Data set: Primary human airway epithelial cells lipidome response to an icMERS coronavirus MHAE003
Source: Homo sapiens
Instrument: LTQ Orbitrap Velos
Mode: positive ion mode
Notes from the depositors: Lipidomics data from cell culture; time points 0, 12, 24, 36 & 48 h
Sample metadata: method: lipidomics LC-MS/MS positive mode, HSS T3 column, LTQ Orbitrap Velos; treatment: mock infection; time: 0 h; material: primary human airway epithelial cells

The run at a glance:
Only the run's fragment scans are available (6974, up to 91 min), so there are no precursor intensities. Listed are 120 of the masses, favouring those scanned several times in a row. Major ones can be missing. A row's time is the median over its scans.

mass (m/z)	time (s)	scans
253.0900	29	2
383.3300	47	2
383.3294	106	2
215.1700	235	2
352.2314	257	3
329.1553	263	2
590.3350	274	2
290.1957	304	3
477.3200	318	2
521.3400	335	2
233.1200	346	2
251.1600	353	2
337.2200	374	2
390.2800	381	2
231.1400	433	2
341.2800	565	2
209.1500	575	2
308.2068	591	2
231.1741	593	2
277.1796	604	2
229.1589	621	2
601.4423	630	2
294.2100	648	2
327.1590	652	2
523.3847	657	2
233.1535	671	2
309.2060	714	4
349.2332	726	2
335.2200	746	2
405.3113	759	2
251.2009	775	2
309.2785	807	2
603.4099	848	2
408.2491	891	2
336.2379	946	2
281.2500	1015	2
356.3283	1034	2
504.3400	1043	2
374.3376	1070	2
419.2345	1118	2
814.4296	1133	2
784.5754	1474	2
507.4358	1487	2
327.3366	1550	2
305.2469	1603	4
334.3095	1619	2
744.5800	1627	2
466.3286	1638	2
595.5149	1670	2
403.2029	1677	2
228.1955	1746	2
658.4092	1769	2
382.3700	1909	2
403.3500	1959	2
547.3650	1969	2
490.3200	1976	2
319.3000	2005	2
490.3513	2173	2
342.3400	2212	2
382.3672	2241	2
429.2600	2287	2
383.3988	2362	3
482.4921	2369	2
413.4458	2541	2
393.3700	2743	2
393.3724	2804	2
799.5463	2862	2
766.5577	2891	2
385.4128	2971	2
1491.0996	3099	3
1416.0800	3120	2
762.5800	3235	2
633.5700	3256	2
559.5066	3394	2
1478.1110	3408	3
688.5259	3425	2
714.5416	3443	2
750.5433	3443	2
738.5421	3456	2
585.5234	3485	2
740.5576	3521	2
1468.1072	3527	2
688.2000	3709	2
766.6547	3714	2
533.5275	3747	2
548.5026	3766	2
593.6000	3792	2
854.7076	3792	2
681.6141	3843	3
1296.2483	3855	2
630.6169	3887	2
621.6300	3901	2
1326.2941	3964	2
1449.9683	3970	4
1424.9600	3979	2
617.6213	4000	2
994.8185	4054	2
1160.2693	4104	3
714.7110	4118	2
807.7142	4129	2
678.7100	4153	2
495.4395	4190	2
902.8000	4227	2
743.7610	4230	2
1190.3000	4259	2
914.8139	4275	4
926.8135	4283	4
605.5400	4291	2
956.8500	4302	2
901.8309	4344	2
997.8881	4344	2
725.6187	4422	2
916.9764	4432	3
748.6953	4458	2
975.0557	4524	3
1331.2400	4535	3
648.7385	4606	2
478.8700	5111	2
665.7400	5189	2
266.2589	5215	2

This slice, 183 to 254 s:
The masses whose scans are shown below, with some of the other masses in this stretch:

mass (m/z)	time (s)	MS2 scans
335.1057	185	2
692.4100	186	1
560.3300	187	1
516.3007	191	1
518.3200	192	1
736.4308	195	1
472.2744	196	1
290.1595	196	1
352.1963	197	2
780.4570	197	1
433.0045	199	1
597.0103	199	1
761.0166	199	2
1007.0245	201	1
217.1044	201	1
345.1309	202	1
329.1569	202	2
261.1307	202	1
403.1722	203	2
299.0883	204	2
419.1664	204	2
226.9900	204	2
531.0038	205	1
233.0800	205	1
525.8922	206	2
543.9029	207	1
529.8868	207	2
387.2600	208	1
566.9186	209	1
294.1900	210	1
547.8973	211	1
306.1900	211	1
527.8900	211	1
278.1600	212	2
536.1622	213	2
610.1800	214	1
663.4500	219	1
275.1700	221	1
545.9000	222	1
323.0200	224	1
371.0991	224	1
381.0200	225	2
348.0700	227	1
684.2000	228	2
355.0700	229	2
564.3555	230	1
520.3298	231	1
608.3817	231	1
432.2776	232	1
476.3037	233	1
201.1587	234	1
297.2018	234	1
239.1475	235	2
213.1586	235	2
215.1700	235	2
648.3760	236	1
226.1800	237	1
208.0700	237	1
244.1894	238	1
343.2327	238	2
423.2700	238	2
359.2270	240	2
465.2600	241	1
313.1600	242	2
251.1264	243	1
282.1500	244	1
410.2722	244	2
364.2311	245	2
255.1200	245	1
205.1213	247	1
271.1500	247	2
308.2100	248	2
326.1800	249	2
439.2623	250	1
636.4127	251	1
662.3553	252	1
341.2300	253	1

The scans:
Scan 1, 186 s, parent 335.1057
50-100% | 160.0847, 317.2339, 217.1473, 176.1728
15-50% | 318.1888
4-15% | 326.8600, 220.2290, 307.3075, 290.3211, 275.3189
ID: Likely Penicillin G, CC1(C)SC2C(NC(=O)Cc3ccccc3)C(=O)N2C1C(=O)O or a close isomer (C16H18N2O4S, [M+H]+). Likely class: Peptidomimetics. This scan alone may not settle the call.
Peaks: 217.1473 = C14H19NO+•

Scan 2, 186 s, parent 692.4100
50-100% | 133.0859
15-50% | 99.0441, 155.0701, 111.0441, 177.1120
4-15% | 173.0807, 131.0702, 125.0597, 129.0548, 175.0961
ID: Tentative composition C30H62NO16+.
Peaks: 99.0441 = C5H7O2+; 111.0441 = C6H7O2+; 125.0597 = C7H9O2+; 129.0548 = C6H9O3+; 131.0702 = C6H11O3+; 133.0859 = C6H13O3+; 155.0701 = C8H11O3+; 173.0807 = C8H13O4+; 175.0961 = C8H15O4+; 177.1120 = C8H17O4+

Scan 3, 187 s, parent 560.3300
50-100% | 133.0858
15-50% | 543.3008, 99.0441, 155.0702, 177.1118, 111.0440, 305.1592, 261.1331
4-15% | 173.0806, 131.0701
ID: C24H50NO13+; most likely C24H46O13 as [M+NH4]+. No structure assigned.
Peaks: 99.0441 = C5H7O2+; 111.0440 = C6H7O2+; 131.0701 = C6H11O3+; 133.0858 = C6H13O3+; 155.0702 = C8H11O3+; 173.0806 = C8H13O4+; 177.1118 = C8H17O4+; 261.1331 = C12H21O6+; 305.1592 = C14H25O7+; 543.3008 = C24H47O13+ (loss of NH3)

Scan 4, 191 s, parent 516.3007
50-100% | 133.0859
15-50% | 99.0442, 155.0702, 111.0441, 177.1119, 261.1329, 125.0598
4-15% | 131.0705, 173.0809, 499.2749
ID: C22H46NO12+; most likely C22H42O12 as [M+NH4]+. No structure assigned.
Possible structures for C22H42O12 [M+NH4]+ (probability): OCCOCCOCCOCCOC1COC2C(OCCOCCOCCOCCO)COC12 11%; O=C(CCCCC(=O)OCCOCCOCCOCCO)OCCOCCOCCOCCO 5%; other 84%
Peaks: 99.0442 = C5H7O2+; 111.0441 = C6H7O2+; 125.0598 = C7H9O2+; 131.0705 = C6H11O3+; 133.0859 = C6H13O3+; 155.0702 = C8H11O3+; 173.0809 = C8H13O4+; 177.1119 = C8H17O4+; 261.1329 = C12H21O6+; 499.2749 = C22H43O12+ (loss of NH3)

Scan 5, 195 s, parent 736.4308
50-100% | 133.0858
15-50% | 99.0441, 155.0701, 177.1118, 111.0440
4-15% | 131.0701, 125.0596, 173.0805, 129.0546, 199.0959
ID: Tentative composition C32H66NO17+.
Peaks: 99.0441 = C5H7O2+; 111.0440 = C6H7O2+; 125.0596 = C7H9O2+; 129.0546 = C6H9O3+; 131.0701 = C6H11O3+; 133.0858 = C6H13O3+; 155.0701 = C8H11O3+; 173.0805 = C8H13O4+; 177.1118 = C8H17O4+; 199.0959 = C10H15O4+

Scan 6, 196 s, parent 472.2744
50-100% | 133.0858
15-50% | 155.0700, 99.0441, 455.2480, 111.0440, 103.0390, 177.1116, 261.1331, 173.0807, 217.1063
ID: C20H42NO11+; most likely C20H38O11 as [M+NH4]+. No structure assigned.
Peaks: 99.0441 = C5H7O2+; 103.0390 = C4H7O3+; 111.0440 = C6H7O2+; 133.0858 = C6H13O3+; 155.0700 = C8H11O3+; 173.0807 = C8H13O4+; 177.1116 = C8H17O4+; 217.1063 = C10H17O5+; 455.2480 = C20H39O11+ (loss of NH3)

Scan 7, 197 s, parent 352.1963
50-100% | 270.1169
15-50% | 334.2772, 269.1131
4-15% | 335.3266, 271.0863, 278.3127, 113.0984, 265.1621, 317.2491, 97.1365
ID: Tentative composition C15H30NO8+. This scan alone may not settle the call.
Peaks: 270.1169 = C9H20NO8+ (loss of C6H10)

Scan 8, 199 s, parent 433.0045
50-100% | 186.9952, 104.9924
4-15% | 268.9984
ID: Reads as salt cluster ion (C10H15O10Na6+).

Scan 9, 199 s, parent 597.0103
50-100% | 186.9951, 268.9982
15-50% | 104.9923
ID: Reads as salt cluster ion (C14H21O14Na8+).

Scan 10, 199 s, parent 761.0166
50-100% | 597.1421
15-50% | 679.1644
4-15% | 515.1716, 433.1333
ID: Reads as salt cluster ion (C18H27O18Na10+). This scan alone may not settle the call.

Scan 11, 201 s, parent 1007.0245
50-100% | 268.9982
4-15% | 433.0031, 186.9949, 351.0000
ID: Reads as salt cluster ion (C24H36O24Na13+).

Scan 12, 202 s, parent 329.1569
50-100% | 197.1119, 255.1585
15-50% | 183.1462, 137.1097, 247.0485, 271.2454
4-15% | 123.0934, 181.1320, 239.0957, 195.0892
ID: Tentative composition C14H26NaO7+. This scan alone may not settle the call. Much of the strong signal is not assigned to this ion.

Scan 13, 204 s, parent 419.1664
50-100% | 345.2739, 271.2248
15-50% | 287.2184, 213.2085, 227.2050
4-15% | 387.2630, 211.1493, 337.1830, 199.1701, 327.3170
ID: Tentative composition C20H28NaO8+. Much of the strong signal is not assigned to this ion.

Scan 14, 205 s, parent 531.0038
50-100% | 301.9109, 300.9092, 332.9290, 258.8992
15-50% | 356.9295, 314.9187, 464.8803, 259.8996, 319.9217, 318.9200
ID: Likely inorganic or metal-containing ion.

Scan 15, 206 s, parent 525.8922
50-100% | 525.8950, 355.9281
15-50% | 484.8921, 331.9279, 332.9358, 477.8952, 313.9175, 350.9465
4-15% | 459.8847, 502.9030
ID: Likely inorganic or metal-containing ion.

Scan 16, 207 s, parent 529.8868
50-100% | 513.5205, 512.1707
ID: Likely inorganic or metal-containing ion. This scan alone may not settle the call.

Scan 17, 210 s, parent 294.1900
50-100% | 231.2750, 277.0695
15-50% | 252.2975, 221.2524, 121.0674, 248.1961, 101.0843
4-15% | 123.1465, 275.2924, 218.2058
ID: No confident formula. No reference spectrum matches.

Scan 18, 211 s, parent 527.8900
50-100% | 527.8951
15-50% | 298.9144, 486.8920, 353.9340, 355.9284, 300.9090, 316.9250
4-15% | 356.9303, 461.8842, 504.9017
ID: Likely inorganic or metal-containing ion.

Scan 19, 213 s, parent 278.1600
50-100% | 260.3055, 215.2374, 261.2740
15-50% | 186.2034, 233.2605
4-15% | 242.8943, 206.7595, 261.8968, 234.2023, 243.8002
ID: Tentative composition C12H24NO6+. This ion alone may not settle the call. Much of the strong signal is not assigned to this ion.

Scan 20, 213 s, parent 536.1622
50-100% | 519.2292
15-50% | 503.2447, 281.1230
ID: Likely siloxane background ion. This scan alone may not settle the call.

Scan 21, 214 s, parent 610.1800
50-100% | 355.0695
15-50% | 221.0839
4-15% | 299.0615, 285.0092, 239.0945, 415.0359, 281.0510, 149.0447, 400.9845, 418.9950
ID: Likely siloxane background ion.

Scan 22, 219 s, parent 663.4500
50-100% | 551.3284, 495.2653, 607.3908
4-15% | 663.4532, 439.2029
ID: Likely Tris(2,4-di-tert-butylphenyl)phosphate, CC(C)(C)c1ccc(OP(=O)(Oc2ccc(C(C)(C)C)cc2C(C)(C)C)Oc2ccc(C(C)(C)C)cc2C(C)(C)C)c(C(C)(C)C)c1 (C42H63O4P, [M+H]+). Likely class: Organic phosphoric acids and derivatives.
Possible structures for C42H63O4P [M+H]+ (probability): Tris(2,4-di-tert-butylphenyl)phosphate, CC(C)(C)c1ccc(OP(=O)(Oc2ccc(C(C)(C)C)cc2C(C)(C)C)Oc2ccc(C(C)(C)C)cc2C(C)(C)C)c(C(C)(C)C)c1 80%; tris(3,5-ditert-butylphenyl) phosphate, CC(C)(C)c1cc(OP(=O)(Oc2cc(C(C)(C)C)cc(C(C)(C)C)c2)Oc2cc(C(C)(C)C)cc(C(C)(C)C)c2)cc(C(C)(C)C)c1 4%; other 16%
Peaks: 439.2029 = C26H32O4P+; 495.2653 = C30H40O4P+; 551.3284 = C34H48O4P+; 607.3908 = C38H56O4P+ (loss of C4H8); 663.4532 = precursor

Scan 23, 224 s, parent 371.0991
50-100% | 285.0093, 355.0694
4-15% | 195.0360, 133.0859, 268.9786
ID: Likely siloxane background ion. This scan alone may not settle the call.

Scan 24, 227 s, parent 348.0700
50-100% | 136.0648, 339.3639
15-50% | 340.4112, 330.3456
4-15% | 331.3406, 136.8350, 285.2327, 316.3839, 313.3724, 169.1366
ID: Tentative composition C10H15N5O7P+.

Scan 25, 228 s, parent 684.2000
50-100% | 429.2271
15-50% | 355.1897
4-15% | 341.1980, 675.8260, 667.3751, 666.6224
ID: Likely siloxane background ion. This scan alone may not settle the call.

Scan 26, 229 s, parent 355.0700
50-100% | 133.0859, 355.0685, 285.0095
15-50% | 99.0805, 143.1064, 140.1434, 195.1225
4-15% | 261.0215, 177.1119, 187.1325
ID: Likely siloxane background ion. This scan alone may not settle the call.

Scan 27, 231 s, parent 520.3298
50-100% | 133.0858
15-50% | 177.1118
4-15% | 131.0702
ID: Likely undecaethylene glycol, OCCOCCOCCOCCOCCOCCOCCOCCOCCOCCOCCO (C22H46O12, [M+NH4]+). Likely class: Organooxygen compounds.
Possible structures for C22H46O12 [M+NH4]+ (probability): undecaethylene glycol, OCCOCCOCCOCCOCCOCCOCCOCCOCCOCCOCCO 87%; other 13%
Peaks: 131.0702 = C6H11O3+; 133.0858 = C6H13O3+ (piece *CCOCCOCCO); 177.1118 = C8H17O4+ (piece *CCOCCOCCOCCO)

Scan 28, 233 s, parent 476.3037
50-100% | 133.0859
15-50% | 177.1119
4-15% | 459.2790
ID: Likely decaethylene glycol, OCCOCCOCCOCCOCCOCCOCCOCCOCCOCCO (C20H42O11, [M+NH4]+). Likely class: Organooxygen compounds.
Possible structures for C20H42O11 [M+NH4]+ (probability): decaethylene glycol, OCCOCCOCCOCCOCCOCCOCCOCCOCCOCCO 89%; other 11%
Peaks: 133.0859 = C6H13O3+ (piece *CCOCCOCCO); 177.1119 = C8H17O4+ (piece *CCOCCOCCOCCO); 459.2790 = C20H43O11+ (loss of NH3)

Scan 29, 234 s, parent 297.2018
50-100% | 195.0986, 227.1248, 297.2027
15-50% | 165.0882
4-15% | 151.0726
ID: No confident formula. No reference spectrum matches.

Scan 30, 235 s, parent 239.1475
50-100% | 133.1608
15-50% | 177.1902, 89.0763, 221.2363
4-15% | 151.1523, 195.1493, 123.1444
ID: Tentative composition C10H23O6+. This scan alone may not settle the call. Much of the strong signal is not assigned to this ion.

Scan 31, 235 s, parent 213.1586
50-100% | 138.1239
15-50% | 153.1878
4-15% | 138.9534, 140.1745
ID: C11H21N2O2+; most likely C11H20N2O2 as [M+H]+. No structure assigned. Much of the strong signal is not assigned to this ion.

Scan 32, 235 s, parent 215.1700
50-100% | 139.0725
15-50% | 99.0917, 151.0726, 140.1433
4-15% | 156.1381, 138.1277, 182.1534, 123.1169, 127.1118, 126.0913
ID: Small ions: 140.1433 C9H18N+. No confident formula. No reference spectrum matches.

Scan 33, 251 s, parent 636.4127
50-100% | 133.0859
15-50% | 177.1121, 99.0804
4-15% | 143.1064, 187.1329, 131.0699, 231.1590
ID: Tentative composition C28H62NO14+.
Possible structures for C28H58O14 [M+NH4]+ (probability): OCCOCCOCCOCCOCCOCCOCCCCOCCOCCOCCOCCOCCOCCO (in silico) 8%; OCCOCCOCCOCCOCCOCCCCOCCOCCOCCOCCOCCOCCOCCO (in silico) 3%; other 89%
Peaks: 99.0804 = C6H11O+; 131.0699 = C6H11O3+; 133.0859 = C6H13O3+; 143.1064 = C8H15O2+; 177.1121 = C8H17O4+; 187.1329 = C10H19O3+; 231.1590 = C12H23O4+

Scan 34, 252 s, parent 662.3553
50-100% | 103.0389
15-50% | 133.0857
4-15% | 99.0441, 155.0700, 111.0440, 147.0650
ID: C28H56NO16+; most likely C28H52O16 as [M+NH4]+. No structure assigned.
Possible structures for C28H52O16 [M+NH4]+ (probability): O=C(O)CCCCC(=O)OCCOCCOCCOCCOCCOCCOCCOCCOCCOCCOCC(=O)O 10%; other 90%
Peaks: 99.0441 = C5H7O2+; 103.0389 = C4H7O3+; 111.0440 = C6H7O2+; 133.0857 = C6H13O3+; 147.0650 = C6H11O4+; 155.0700 = C8H11O3+

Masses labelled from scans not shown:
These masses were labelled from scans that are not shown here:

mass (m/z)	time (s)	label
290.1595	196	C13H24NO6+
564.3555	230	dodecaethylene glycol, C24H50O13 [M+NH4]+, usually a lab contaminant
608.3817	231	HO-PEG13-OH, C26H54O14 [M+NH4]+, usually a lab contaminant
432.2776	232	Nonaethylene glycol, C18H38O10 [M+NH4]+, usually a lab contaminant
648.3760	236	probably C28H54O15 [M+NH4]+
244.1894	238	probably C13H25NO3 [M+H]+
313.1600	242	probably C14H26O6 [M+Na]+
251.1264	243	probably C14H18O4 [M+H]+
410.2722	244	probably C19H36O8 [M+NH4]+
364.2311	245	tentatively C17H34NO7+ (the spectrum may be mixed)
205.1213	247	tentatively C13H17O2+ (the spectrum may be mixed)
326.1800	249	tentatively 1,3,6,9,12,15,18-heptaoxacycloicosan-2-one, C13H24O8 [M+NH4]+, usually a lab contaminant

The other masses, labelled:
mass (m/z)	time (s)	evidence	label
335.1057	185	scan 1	likely Penicillin G or an isomer, C16H18N2O4S [M+H]+
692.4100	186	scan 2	tentatively C30H62NO16+
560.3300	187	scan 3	probably C24H46O13 [M+NH4]+
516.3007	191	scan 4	probably C22H42O12 [M+NH4]+
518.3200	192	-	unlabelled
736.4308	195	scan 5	tentatively C32H66NO17+
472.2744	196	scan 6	probably C20H38O11 [M+NH4]+
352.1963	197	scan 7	tentatively C15H30NO8+
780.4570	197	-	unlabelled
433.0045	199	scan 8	probably a salt cluster ion
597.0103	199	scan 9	probably a salt cluster ion
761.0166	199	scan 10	probably a salt cluster ion
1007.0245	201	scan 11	probably a salt cluster ion
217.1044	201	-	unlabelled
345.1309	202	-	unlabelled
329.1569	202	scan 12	tentatively C14H26NaO7+ (the spectrum may be mixed)
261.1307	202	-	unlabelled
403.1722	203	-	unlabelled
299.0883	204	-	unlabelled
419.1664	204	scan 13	tentatively C20H28NaO8+ (the spectrum may be mixed)
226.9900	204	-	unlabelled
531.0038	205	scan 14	probably an inorganic or metal-containing ion
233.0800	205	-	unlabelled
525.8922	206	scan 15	probably an inorganic or metal-containing ion
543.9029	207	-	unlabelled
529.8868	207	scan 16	probably an inorganic or metal-containing ion
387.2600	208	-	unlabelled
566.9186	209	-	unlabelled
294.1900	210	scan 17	unlabelled
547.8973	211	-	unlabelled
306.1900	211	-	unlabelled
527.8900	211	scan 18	probably an inorganic or metal-containing ion
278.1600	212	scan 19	tentatively C12H24NO6+ (the spectrum may be mixed)
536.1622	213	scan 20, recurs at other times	probably a siloxane background ion (perhaps background, or a peak's tail)
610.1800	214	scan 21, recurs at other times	probably a siloxane background ion (perhaps background, or a peak's tail)
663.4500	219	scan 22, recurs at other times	likely Tris(2,4-di-tert-butylphenyl)phosphate, C42H63O4P [M+H]+, usually a lab contaminant (perhaps background, or a peak's tail)
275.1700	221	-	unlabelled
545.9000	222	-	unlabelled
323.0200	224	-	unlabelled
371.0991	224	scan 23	probably a siloxane background ion
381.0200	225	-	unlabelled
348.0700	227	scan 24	tentatively C10H15N5O7P+
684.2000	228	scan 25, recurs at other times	probably a siloxane background ion (perhaps background, or a peak's tail)
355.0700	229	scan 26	probably a siloxane background ion
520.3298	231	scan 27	likely undecaethylene glycol, C22H46O12 [M+NH4]+, usually a lab contaminant
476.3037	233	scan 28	likely decaethylene glycol, C20H42O11 [M+NH4]+, usually a lab contaminant
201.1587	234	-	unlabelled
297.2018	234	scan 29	unlabelled
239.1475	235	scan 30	tentatively C10H23O6+ (the spectrum may be mixed)
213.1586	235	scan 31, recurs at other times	probably C11H20N2O2 [M+H]+ (the spectrum may be mixed) (perhaps background, or a peak's tail)
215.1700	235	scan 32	unlabelled
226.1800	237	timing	probably [M+H-H2O]+ of the molecule that gives 244.1894 (C13H25NO3)
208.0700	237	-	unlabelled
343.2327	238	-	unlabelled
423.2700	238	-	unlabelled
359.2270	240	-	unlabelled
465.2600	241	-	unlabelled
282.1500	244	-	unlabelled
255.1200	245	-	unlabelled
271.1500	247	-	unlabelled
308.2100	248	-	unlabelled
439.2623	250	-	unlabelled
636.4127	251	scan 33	tentatively C28H62NO14+
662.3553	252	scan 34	probably C28H52O16 [M+NH4]+
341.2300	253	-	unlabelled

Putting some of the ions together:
- At 238 s, 2 masses probably come from one molecule, C13H25NO3: 244.1894 [M+H]+ and 226.1800 [M+H-H2O]+.